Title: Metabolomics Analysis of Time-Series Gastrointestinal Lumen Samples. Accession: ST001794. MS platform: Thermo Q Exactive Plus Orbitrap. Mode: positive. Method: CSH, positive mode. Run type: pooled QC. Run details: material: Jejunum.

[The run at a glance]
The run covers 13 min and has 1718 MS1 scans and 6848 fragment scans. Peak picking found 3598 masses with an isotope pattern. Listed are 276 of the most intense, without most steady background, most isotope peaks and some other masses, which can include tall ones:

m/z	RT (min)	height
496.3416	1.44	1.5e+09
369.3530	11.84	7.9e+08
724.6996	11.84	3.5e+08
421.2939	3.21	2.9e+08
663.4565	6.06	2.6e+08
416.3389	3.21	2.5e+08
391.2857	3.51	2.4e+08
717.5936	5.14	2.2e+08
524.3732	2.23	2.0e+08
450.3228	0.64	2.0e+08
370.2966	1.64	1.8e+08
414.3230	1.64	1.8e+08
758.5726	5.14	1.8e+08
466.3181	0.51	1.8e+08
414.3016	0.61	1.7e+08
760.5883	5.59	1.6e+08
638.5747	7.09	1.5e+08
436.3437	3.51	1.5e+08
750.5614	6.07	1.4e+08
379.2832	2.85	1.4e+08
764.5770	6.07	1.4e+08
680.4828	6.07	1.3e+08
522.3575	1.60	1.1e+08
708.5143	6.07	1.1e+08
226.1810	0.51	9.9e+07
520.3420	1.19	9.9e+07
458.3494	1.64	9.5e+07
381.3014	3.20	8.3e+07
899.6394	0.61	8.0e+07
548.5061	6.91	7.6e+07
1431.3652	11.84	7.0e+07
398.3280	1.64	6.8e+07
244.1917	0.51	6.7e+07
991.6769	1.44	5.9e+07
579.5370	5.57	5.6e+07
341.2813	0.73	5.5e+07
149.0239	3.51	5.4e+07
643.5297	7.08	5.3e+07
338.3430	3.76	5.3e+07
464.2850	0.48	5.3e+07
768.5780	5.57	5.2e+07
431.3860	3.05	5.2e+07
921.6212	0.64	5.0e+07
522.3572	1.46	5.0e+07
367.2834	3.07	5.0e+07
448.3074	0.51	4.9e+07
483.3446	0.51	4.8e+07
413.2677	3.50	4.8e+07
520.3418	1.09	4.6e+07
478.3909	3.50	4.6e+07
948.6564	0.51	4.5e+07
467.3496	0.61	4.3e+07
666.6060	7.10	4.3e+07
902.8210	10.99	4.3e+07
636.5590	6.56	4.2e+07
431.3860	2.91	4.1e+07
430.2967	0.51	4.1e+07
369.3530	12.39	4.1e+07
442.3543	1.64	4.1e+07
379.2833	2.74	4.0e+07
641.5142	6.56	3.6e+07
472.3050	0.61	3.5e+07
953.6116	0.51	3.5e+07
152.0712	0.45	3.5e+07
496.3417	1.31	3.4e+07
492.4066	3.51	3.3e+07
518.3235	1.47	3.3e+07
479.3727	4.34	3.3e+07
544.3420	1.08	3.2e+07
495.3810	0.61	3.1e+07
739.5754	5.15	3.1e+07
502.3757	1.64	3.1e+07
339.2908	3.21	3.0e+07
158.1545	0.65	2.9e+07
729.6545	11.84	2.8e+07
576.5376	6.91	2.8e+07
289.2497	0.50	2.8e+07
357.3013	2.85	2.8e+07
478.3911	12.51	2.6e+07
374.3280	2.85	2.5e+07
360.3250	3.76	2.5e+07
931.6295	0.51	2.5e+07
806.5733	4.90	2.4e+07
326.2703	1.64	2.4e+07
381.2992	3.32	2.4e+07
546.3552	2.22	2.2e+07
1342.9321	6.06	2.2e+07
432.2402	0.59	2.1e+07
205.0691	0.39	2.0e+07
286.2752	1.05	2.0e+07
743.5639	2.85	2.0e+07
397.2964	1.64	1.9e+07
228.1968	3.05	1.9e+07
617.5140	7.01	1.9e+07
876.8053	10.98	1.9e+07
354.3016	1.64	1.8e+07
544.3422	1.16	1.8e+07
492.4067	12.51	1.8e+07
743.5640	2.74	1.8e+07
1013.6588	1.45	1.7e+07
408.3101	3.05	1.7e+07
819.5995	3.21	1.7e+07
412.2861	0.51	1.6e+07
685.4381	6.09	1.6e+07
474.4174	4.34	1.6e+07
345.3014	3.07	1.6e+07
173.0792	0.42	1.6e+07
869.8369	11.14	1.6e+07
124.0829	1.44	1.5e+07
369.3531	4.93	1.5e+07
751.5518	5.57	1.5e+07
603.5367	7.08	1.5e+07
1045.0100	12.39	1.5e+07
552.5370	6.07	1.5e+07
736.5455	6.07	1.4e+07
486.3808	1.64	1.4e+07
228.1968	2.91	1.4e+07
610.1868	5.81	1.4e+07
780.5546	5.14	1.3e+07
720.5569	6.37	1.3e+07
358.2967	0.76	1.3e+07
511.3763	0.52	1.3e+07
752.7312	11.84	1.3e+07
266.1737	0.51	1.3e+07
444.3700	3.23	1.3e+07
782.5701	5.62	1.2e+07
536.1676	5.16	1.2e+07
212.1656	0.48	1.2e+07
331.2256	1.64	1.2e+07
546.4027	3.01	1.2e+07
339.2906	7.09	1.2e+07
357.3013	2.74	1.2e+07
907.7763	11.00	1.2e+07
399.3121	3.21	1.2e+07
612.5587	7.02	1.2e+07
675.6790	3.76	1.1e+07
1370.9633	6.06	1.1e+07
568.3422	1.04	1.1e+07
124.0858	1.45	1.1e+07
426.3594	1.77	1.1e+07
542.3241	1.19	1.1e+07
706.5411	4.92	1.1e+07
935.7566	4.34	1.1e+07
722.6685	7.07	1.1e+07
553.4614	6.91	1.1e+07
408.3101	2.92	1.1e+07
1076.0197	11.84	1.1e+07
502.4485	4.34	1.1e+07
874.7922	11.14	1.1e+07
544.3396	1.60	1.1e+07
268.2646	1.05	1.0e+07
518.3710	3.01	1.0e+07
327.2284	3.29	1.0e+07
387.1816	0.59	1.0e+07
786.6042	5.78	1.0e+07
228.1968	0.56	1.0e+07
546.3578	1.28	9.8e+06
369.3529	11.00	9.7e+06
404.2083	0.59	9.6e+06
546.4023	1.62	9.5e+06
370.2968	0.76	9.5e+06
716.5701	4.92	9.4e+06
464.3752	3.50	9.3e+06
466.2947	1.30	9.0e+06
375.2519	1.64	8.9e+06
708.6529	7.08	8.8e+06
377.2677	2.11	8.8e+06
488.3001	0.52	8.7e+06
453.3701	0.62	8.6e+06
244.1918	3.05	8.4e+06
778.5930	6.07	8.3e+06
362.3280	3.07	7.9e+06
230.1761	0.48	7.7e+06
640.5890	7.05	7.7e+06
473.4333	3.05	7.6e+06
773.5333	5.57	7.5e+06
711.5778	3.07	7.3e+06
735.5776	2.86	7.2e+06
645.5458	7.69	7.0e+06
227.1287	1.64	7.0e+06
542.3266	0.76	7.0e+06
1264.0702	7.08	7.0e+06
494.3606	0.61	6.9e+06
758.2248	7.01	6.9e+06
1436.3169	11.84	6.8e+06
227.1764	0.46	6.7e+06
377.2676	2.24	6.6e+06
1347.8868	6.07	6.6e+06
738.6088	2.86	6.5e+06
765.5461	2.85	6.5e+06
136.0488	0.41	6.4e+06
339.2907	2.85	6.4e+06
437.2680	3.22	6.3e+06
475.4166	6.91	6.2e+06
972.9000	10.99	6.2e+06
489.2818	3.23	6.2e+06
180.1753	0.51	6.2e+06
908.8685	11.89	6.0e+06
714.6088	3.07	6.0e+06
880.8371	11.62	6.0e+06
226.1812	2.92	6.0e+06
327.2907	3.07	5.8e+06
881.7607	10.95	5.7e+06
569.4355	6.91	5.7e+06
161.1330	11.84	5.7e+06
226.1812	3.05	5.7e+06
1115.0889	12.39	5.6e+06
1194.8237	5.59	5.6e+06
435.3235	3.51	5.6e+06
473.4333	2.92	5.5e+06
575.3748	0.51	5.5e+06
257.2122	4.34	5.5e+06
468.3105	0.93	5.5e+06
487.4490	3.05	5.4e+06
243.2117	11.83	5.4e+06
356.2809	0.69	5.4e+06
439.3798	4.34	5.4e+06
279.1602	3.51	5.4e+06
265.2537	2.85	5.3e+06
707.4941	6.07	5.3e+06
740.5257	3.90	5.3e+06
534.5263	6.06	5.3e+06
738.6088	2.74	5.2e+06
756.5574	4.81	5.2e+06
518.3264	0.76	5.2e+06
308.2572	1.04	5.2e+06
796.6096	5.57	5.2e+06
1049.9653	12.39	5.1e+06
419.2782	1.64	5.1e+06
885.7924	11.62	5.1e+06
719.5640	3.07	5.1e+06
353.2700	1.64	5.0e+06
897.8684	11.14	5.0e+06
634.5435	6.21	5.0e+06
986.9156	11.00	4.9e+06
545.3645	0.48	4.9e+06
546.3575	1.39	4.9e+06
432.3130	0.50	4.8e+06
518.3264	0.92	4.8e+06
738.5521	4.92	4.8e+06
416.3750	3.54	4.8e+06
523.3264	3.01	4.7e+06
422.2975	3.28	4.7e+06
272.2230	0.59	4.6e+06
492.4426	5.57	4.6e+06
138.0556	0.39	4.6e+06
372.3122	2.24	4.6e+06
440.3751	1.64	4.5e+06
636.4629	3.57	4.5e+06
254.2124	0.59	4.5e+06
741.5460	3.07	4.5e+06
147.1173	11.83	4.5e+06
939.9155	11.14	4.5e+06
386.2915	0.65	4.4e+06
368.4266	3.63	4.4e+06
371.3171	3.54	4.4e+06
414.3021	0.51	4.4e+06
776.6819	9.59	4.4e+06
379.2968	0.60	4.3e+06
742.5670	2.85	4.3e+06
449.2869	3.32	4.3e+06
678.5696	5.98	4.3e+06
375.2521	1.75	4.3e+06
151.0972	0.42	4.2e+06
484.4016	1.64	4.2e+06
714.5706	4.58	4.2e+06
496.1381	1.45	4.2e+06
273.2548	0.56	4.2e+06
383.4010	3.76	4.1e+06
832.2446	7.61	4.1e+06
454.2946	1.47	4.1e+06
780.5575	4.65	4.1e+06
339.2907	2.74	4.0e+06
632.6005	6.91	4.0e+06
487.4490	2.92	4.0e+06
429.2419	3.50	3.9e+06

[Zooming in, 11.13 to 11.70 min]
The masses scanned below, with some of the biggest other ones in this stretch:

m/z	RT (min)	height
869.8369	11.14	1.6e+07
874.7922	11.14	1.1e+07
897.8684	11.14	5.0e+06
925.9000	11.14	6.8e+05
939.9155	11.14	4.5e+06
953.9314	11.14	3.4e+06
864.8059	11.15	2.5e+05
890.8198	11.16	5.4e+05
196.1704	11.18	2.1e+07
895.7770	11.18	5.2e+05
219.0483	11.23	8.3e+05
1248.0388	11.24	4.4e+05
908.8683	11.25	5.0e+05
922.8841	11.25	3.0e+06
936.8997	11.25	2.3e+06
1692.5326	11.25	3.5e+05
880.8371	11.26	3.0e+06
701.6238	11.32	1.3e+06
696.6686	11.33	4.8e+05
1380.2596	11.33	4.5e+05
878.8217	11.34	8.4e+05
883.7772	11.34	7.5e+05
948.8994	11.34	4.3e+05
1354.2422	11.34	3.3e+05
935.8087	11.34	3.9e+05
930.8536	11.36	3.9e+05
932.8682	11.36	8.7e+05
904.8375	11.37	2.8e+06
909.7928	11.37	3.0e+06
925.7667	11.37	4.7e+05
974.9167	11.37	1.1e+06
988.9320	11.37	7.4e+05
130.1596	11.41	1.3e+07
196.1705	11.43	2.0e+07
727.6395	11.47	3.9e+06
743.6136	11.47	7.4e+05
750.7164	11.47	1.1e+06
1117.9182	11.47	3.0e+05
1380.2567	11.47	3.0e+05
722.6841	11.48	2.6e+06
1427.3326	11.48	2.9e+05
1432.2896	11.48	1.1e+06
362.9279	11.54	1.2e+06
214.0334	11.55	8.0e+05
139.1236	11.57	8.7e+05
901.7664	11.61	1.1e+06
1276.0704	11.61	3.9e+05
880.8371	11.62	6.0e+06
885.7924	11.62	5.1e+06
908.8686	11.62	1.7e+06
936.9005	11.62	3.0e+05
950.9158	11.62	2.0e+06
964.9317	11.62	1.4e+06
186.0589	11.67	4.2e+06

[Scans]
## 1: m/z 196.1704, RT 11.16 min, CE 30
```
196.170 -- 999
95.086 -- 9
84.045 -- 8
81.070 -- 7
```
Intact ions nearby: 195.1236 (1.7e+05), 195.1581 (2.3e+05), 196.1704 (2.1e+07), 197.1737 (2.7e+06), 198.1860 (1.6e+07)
Ion formula C12H22NO+; adduct and structure open.
Fragment ions: 81.070 C6H9+ | 84.045 C4H6NO+ | 95.086 C7H11+ | 196.170 C12H22NO+ precursor

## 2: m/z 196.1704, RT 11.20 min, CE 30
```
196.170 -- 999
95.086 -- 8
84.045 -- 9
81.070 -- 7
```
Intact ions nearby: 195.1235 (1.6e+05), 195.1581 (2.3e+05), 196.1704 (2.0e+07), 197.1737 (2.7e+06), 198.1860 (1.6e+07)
Ion formula C12H22NO+; adduct and structure open.
Fragment ions: 81.070 C6H9+ | 84.045 C4H6NO+ | 95.086 C7H11+ | 196.170 C12H22NO+ precursor

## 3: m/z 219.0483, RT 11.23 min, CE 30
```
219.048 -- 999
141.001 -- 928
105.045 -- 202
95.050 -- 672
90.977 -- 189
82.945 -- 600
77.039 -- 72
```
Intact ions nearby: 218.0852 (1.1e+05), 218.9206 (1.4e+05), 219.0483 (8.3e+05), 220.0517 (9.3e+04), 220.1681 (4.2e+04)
C12H10O2S, seen as [M+H]+; assigned to Diphenylsulfone, O=S(=O)(c1ccccc1)c1ccccc1. Class: Benzene and substituted derivatives.
Chance of each structure for C12H10O2S [M+H]+: 0.91 Diphenylsulfone, O=S(=O)(c1ccccc1)c1ccccc1 | 0.09 something else
Fragment ions: 77.039 C6H5+ phenyl | 95.050 C6H7O+ | 141.001 C6H5O2S+ (piece *S(=O)(=O)c1ccccc1) | 219.048 C12H11O2S+ precursor

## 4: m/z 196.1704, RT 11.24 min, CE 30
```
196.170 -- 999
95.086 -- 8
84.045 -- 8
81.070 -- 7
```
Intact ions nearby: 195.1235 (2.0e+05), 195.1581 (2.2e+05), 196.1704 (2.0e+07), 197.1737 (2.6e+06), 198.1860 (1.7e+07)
Ion formula C12H22NO+; adduct and structure open.
Fragment ions: 81.070 C6H9+ | 84.045 C4H6NO+ | 95.086 C7H11+ | 196.170 C12H22NO+ precursor

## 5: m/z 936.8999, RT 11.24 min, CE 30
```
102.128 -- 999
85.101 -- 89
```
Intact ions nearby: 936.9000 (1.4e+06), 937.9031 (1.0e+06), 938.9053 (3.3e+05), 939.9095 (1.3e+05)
Ion formula C59H118NO6+; adduct and structure open. Class: Glycerolipids.
Fragment ions: 85.101 C6H13+

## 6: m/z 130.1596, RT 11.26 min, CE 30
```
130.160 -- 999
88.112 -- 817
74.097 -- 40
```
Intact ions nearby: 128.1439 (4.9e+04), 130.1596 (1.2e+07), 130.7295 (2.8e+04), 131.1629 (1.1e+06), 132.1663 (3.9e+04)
Ion formula C8H20N+; adduct and structure open. Class: Organonitrogen compounds.
Fragment ions: 74.097 C4H12N+ (C4H8 lost) | 88.112 C5H14N+ (C3H6 lost) | 130.160 C8H20N+ precursor

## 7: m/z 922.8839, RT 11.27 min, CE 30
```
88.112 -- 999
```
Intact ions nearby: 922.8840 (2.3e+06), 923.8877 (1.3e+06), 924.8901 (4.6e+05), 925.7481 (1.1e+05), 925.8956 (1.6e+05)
Tentative composition C58H116NO6+.

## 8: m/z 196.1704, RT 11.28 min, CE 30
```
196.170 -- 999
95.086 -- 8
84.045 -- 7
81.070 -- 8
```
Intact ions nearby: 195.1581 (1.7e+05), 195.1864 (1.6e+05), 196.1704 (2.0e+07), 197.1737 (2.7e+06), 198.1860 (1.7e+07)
Ion formula C12H22NO+; adduct and structure open.
Fragment ions: 81.070 C6H9+ | 84.045 C4H6NO+ | 95.086 C7H11+ | 196.170 C12H22NO+ precursor

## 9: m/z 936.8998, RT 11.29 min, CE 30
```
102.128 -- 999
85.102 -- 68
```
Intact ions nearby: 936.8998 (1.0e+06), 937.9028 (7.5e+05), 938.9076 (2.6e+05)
Tentative composition C59H118NO6+. Class: Glycerolipids.
Fragment ions: 85.102 C6H13+

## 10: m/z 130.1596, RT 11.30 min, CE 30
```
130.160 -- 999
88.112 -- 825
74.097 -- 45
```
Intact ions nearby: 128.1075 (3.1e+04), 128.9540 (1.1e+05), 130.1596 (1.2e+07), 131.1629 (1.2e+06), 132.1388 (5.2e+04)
Ion formula C8H20N+; adduct and structure open. Class: Organonitrogen compounds.
Fragment ions: 74.097 C4H12N+ (C4H8 lost) | 88.112 C5H14N+ (C3H6 lost) | 130.160 C8H20N+ precursor

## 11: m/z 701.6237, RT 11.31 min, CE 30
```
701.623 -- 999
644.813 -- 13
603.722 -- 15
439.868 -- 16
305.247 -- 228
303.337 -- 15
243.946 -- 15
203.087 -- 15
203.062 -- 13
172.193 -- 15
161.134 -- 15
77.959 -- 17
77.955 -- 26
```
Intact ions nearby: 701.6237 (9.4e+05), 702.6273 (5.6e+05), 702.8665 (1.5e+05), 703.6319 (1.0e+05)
[M+Na]+ of C47H82O2; probably SE 29:1/18:1, CCCCCCCCC=CCCCCCCCC(=O)OC1CCC2(C)C(=CCC3C2CCC2(C)C(C(C)CCC(CC)C(C)C)CCC32)C1 or a near isomer. Class: Steroids and steroid derivatives. This ion alone may not settle the call.
Fragment ions: 161.134 C12H17+ | 305.247 C18H34NaO2+ | 701.623 C47H82NaO2+ precursor

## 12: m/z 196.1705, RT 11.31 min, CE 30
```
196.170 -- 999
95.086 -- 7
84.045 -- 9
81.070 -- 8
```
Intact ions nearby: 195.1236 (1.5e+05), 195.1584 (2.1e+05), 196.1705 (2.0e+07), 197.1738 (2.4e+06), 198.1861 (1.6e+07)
Ion formula C12H22NO+; adduct and structure open.
Fragment ions: 81.070 C6H9+ | 84.045 C4H6NO+ | 95.086 C7H11+ | 196.170 C12H22NO+ precursor

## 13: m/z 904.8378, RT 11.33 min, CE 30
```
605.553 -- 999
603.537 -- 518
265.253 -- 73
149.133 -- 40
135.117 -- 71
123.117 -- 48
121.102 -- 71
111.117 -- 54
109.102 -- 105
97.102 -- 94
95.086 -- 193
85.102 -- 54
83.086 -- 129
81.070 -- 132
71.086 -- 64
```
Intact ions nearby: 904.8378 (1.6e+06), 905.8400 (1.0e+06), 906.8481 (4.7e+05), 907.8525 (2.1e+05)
Lipid: TG 54:2 (C57H106O6, [M+NH4]+).
Fragment ions: 71.086 C5H11+ | 81.070 C6H9+ | 83.086 C6H11+ | 85.102 C6H13+ | 95.086 C7H11+ | 97.102 C7H13+ | 109.102 C8H13+ | 111.117 C8H15+ | 121.102 C9H13+ | 123.117 C9H15+ | 135.117 C10H15+ | 149.133 C11H17+ | 265.253 C18H33O+ | 603.537 C39H71O4+ | 605.553 C39H73O4+

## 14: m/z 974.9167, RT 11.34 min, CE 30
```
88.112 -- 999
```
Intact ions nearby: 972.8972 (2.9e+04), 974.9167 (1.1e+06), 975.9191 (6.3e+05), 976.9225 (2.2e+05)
Tentative composition C62H120NO6+.

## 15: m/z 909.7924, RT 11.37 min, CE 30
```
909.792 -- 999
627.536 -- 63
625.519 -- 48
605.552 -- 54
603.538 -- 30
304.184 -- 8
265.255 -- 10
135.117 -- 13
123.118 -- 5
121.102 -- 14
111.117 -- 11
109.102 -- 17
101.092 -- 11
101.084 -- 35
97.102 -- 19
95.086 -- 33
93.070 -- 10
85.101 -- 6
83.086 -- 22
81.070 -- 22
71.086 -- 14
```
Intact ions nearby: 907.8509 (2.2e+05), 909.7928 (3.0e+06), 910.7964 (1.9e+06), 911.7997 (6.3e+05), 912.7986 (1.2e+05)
Appears at about the same time as scan 13, and the two masses fit one molecule, C57H106O6, as [M+NH4]+ there and [M+Na]+ here. That would make the ion C57H106NaO6+.
Fragment ions: 71.086 C5H11+ | 81.070 C6H9+ | 83.086 C6H11+ | 85.101 C6H13+ | 93.070 C7H9+ | 95.086 C7H11+ | 97.102 C7H13+ | 109.102 C8H13+ | 111.117 C8H15+ | 121.102 C9H13+ | 123.118 C9H15+ | 135.117 C10H15+ | 603.538 C39H71O4+ | 625.519 C39H70NaO4+ | 909.792 C57H106NaO6+ precursor

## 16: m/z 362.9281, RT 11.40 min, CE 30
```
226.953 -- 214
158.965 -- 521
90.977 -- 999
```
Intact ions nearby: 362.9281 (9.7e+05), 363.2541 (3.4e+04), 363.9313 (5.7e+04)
Reads as salt cluster ion.

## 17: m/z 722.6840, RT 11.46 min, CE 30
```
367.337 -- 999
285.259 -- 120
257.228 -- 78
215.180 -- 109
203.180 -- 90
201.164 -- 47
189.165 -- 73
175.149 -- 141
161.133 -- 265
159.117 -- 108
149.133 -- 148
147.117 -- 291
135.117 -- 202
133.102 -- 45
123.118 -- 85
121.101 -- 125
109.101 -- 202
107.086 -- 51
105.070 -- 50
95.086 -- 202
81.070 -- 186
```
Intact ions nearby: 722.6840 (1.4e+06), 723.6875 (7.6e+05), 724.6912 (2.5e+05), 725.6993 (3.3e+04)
Tentatively the lipid CE 22:2 (C49H84O2, [M+NH4]+).
Fragment ions: 81.070 C6H9+ | 95.086 C7H11+ | 105.070 C8H9+ | 107.086 C8H11+ | 109.101 C8H13+ | 121.101 C9H13+ | 123.118 C9H15+ | 133.102 C10H13+ | 135.117 C10H15+ | 147.117 C11H15+ | 149.133 C11H17+ | 159.117 C12H15+ | 161.133 C12H17+ | 175.149 C13H19+ | 189.165 C14H21+ | 201.164 C15H21+ | 203.180 C15H23+ | 215.180 C16H23+ | 257.228 C19H29+ | 285.259 C21H33+ | 367.337 C27H43+

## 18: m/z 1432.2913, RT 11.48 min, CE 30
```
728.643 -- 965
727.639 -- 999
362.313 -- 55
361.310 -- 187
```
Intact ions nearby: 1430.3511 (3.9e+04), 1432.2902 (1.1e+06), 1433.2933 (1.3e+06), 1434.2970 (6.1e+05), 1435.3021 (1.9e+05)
Elutes with scan 17, and together they fit one molecule, C49H84O2, as [M+NH4]+ there and [2M+Na]+ here. The ion is then C98H168NaO4+.

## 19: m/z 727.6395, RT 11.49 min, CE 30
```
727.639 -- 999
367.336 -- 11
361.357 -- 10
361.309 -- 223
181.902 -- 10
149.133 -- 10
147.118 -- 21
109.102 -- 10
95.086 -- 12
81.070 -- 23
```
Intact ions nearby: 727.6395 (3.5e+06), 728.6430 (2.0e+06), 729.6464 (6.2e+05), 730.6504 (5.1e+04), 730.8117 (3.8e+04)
Comes out with scan 17, and together they fit one molecule, C49H84O2, as [M+NH4]+ there and [M+Na]+ here. [M+Na]+ of C49H84O2; probably SE 27:2/22:1, CCCCCCCCC=CCCCCCCCCCCCC(=O)OC1CCC2(C)C(=CCC3C2CCC2(C)C(C(C)CCC=C(C)C)CCC32)C1 or a near isomer.
Fragment ions: 81.070 C6H9+ | 95.086 C7H11+ | 109.102 C8H13+ | 147.118 C11H15+ | 149.133 C11H17+ | 361.309 C22H42NaO2+ | 727.639 C49H84NaO2+ precursor

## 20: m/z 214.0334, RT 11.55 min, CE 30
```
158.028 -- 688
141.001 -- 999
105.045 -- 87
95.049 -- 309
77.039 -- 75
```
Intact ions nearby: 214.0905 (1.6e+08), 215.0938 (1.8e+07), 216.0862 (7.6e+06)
Formula: undetermined. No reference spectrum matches. The spectrum may be mixed.

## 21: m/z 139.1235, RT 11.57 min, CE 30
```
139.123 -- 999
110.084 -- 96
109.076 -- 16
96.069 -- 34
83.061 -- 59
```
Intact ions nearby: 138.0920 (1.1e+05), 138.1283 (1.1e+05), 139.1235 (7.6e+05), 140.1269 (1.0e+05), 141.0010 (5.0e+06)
Ion formula C8H15N2+; adduct and structure open.
Chance of each structure: 0.20 C4mim, CCCCn1cc[n+](C)c1 as [M]+ | 0.09 5-butan-2-yl-2-methyl-1H-imidazole, CCC(C)c1cnc(C)[nH]1 as [M+H]+ | 0.05 5-butan-2-yl-1-methylimidazole, CCC(C)c1cncn1C as [M+H]+ | 0.66 something else
Fragment ions: 83.061 C4H7N2+ (C4H8 lost) | 109.076 C6H9N2+ (C2H6 lost) | 139.123 C8H15N2+ precursor

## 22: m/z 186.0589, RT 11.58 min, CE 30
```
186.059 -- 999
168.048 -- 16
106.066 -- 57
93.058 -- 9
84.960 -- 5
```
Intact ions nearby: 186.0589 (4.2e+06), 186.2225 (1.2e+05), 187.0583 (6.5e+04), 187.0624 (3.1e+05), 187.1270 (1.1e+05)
Tentative composition C8H12NO2S+. This spectrum alone may not be enough to confirm it.
Fragment ions: 93.058 C6H7N+• | 106.066 C7H8N+ (CH4O2S lost) | 168.048 C8H10NOS+ (H2O lost) | 186.059 C8H12NO2S+ precursor

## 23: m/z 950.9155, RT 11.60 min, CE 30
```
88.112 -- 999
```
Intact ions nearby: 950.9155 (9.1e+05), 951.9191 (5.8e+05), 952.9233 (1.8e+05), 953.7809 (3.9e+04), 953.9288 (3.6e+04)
Tentative composition C60H120NO6+. Class: Glycerolipids.

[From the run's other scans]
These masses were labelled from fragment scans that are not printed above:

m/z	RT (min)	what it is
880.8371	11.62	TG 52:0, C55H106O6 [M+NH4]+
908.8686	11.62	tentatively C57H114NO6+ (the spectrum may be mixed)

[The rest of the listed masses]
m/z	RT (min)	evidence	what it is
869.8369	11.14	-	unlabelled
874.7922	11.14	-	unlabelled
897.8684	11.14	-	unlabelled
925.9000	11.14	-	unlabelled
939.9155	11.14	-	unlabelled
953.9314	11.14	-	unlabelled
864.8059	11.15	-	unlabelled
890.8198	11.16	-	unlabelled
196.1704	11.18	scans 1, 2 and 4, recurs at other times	C12H22NO+ (perhaps background, or a peak's tail)
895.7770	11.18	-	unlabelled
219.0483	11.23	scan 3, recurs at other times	Diphenylsulfone, C12H10O2S [M+H]+, usually a lab contaminant (perhaps background, or a peak's tail)
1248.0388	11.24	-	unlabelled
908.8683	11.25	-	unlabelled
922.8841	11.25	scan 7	tentatively C58H116NO6+
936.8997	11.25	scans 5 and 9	C59H118NO6+
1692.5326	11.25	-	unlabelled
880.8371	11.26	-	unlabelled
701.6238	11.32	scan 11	likely SE 29:1/18:1 or an isomer, C47H82O2 [M+Na]+
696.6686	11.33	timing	probably [M+NH4]+ of the molecule that gives 701.6238 (likely SE 29:1/18:1 or an isomer)
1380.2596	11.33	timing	probably [2M+Na]+ of the molecule that gives 701.6238 (likely SE 29:1/18:1 or an isomer)
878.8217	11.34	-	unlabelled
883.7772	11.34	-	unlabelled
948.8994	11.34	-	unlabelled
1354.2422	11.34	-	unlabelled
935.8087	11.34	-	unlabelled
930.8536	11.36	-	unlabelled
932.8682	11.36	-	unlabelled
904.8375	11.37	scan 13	TG 54:2, C57H106O6 [M+NH4]+
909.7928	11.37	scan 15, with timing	probably [M+Na]+ of the molecule that gives 904.8375 (TG 54:2)
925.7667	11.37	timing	probably [M+K]+ of the molecule that gives 904.8375 (TG 54:2)
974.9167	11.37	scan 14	tentatively C62H120NO6+
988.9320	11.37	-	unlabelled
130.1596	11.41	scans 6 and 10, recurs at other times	C8H20N+ (perhaps background, or a peak's tail)
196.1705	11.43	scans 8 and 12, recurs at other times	C12H22NO+ (perhaps background, or a peak's tail)
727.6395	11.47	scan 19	likely SE 27:2/22:1 or an isomer, C49H84O2 [M+Na]+
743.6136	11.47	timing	probably [M+K]+ of the molecule that gives 727.6395 (likely SE 27:2/22:1 or an isomer)
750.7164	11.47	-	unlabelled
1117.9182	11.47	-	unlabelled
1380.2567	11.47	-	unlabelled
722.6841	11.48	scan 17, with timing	probably [M+NH4]+ of the molecule that gives 727.6395 (likely SE 27:2/22:1 or an isomer)
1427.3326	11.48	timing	probably [2M+NH4]+ of the molecule that gives 727.6395 (likely SE 27:2/22:1 or an isomer)
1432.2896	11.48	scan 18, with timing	probably [2M+Na]+ of the molecule that gives 727.6395 (likely SE 27:2/22:1 or an isomer)
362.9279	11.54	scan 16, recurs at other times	probably a salt cluster ion (perhaps background, or a peak's tail)
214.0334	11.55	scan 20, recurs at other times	unlabelled (perhaps background, or a peak's tail)
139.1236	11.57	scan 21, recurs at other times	C8H15N2+ (perhaps background, or a peak's tail)
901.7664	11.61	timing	probably [M+K]+ of the molecule that gives 880.8371 (TG 52:0)
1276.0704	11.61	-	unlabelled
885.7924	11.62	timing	probably [M+Na]+ of the molecule that gives 880.8371 (TG 52:0)
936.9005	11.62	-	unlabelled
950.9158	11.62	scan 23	tentatively C60H120NO6+
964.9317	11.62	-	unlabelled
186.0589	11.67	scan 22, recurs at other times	tentatively C8H12NO2S+ (perhaps background, or a peak's tail)

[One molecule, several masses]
- At 11.32 min, 3 masses probably come from one molecule, likely SE 29:1/18:1 or an isomer (C47H82O2): 701.6238 [M+Na]+, 696.6686 [M+NH4]+ and 1380.2596 [2M+Na]+.
- At 11.37 min, 3 masses probably come from one molecule, TG 54:2 (C57H106O6): 904.8375 [M+NH4]+, 909.7928 [M+Na]+ and 925.7667 [M+K]+.
- At 11.47 min, 5 masses probably come from one molecule, likely SE 27:2/22:1 or an isomer (C49H84O2): 727.6395 [M+Na]+, 722.6841 [M+NH4]+, 743.6136 [M+K]+, 1432.2896 [2M+Na]+ and 1427.3326 [2M+NH4]+.
- At 11.62 min, 3 masses probably come from one molecule, TG 52:0 (C55H106O6): 880.8371 [M+NH4]+, 885.7924 [M+Na]+ and 901.7664 [M+K]+.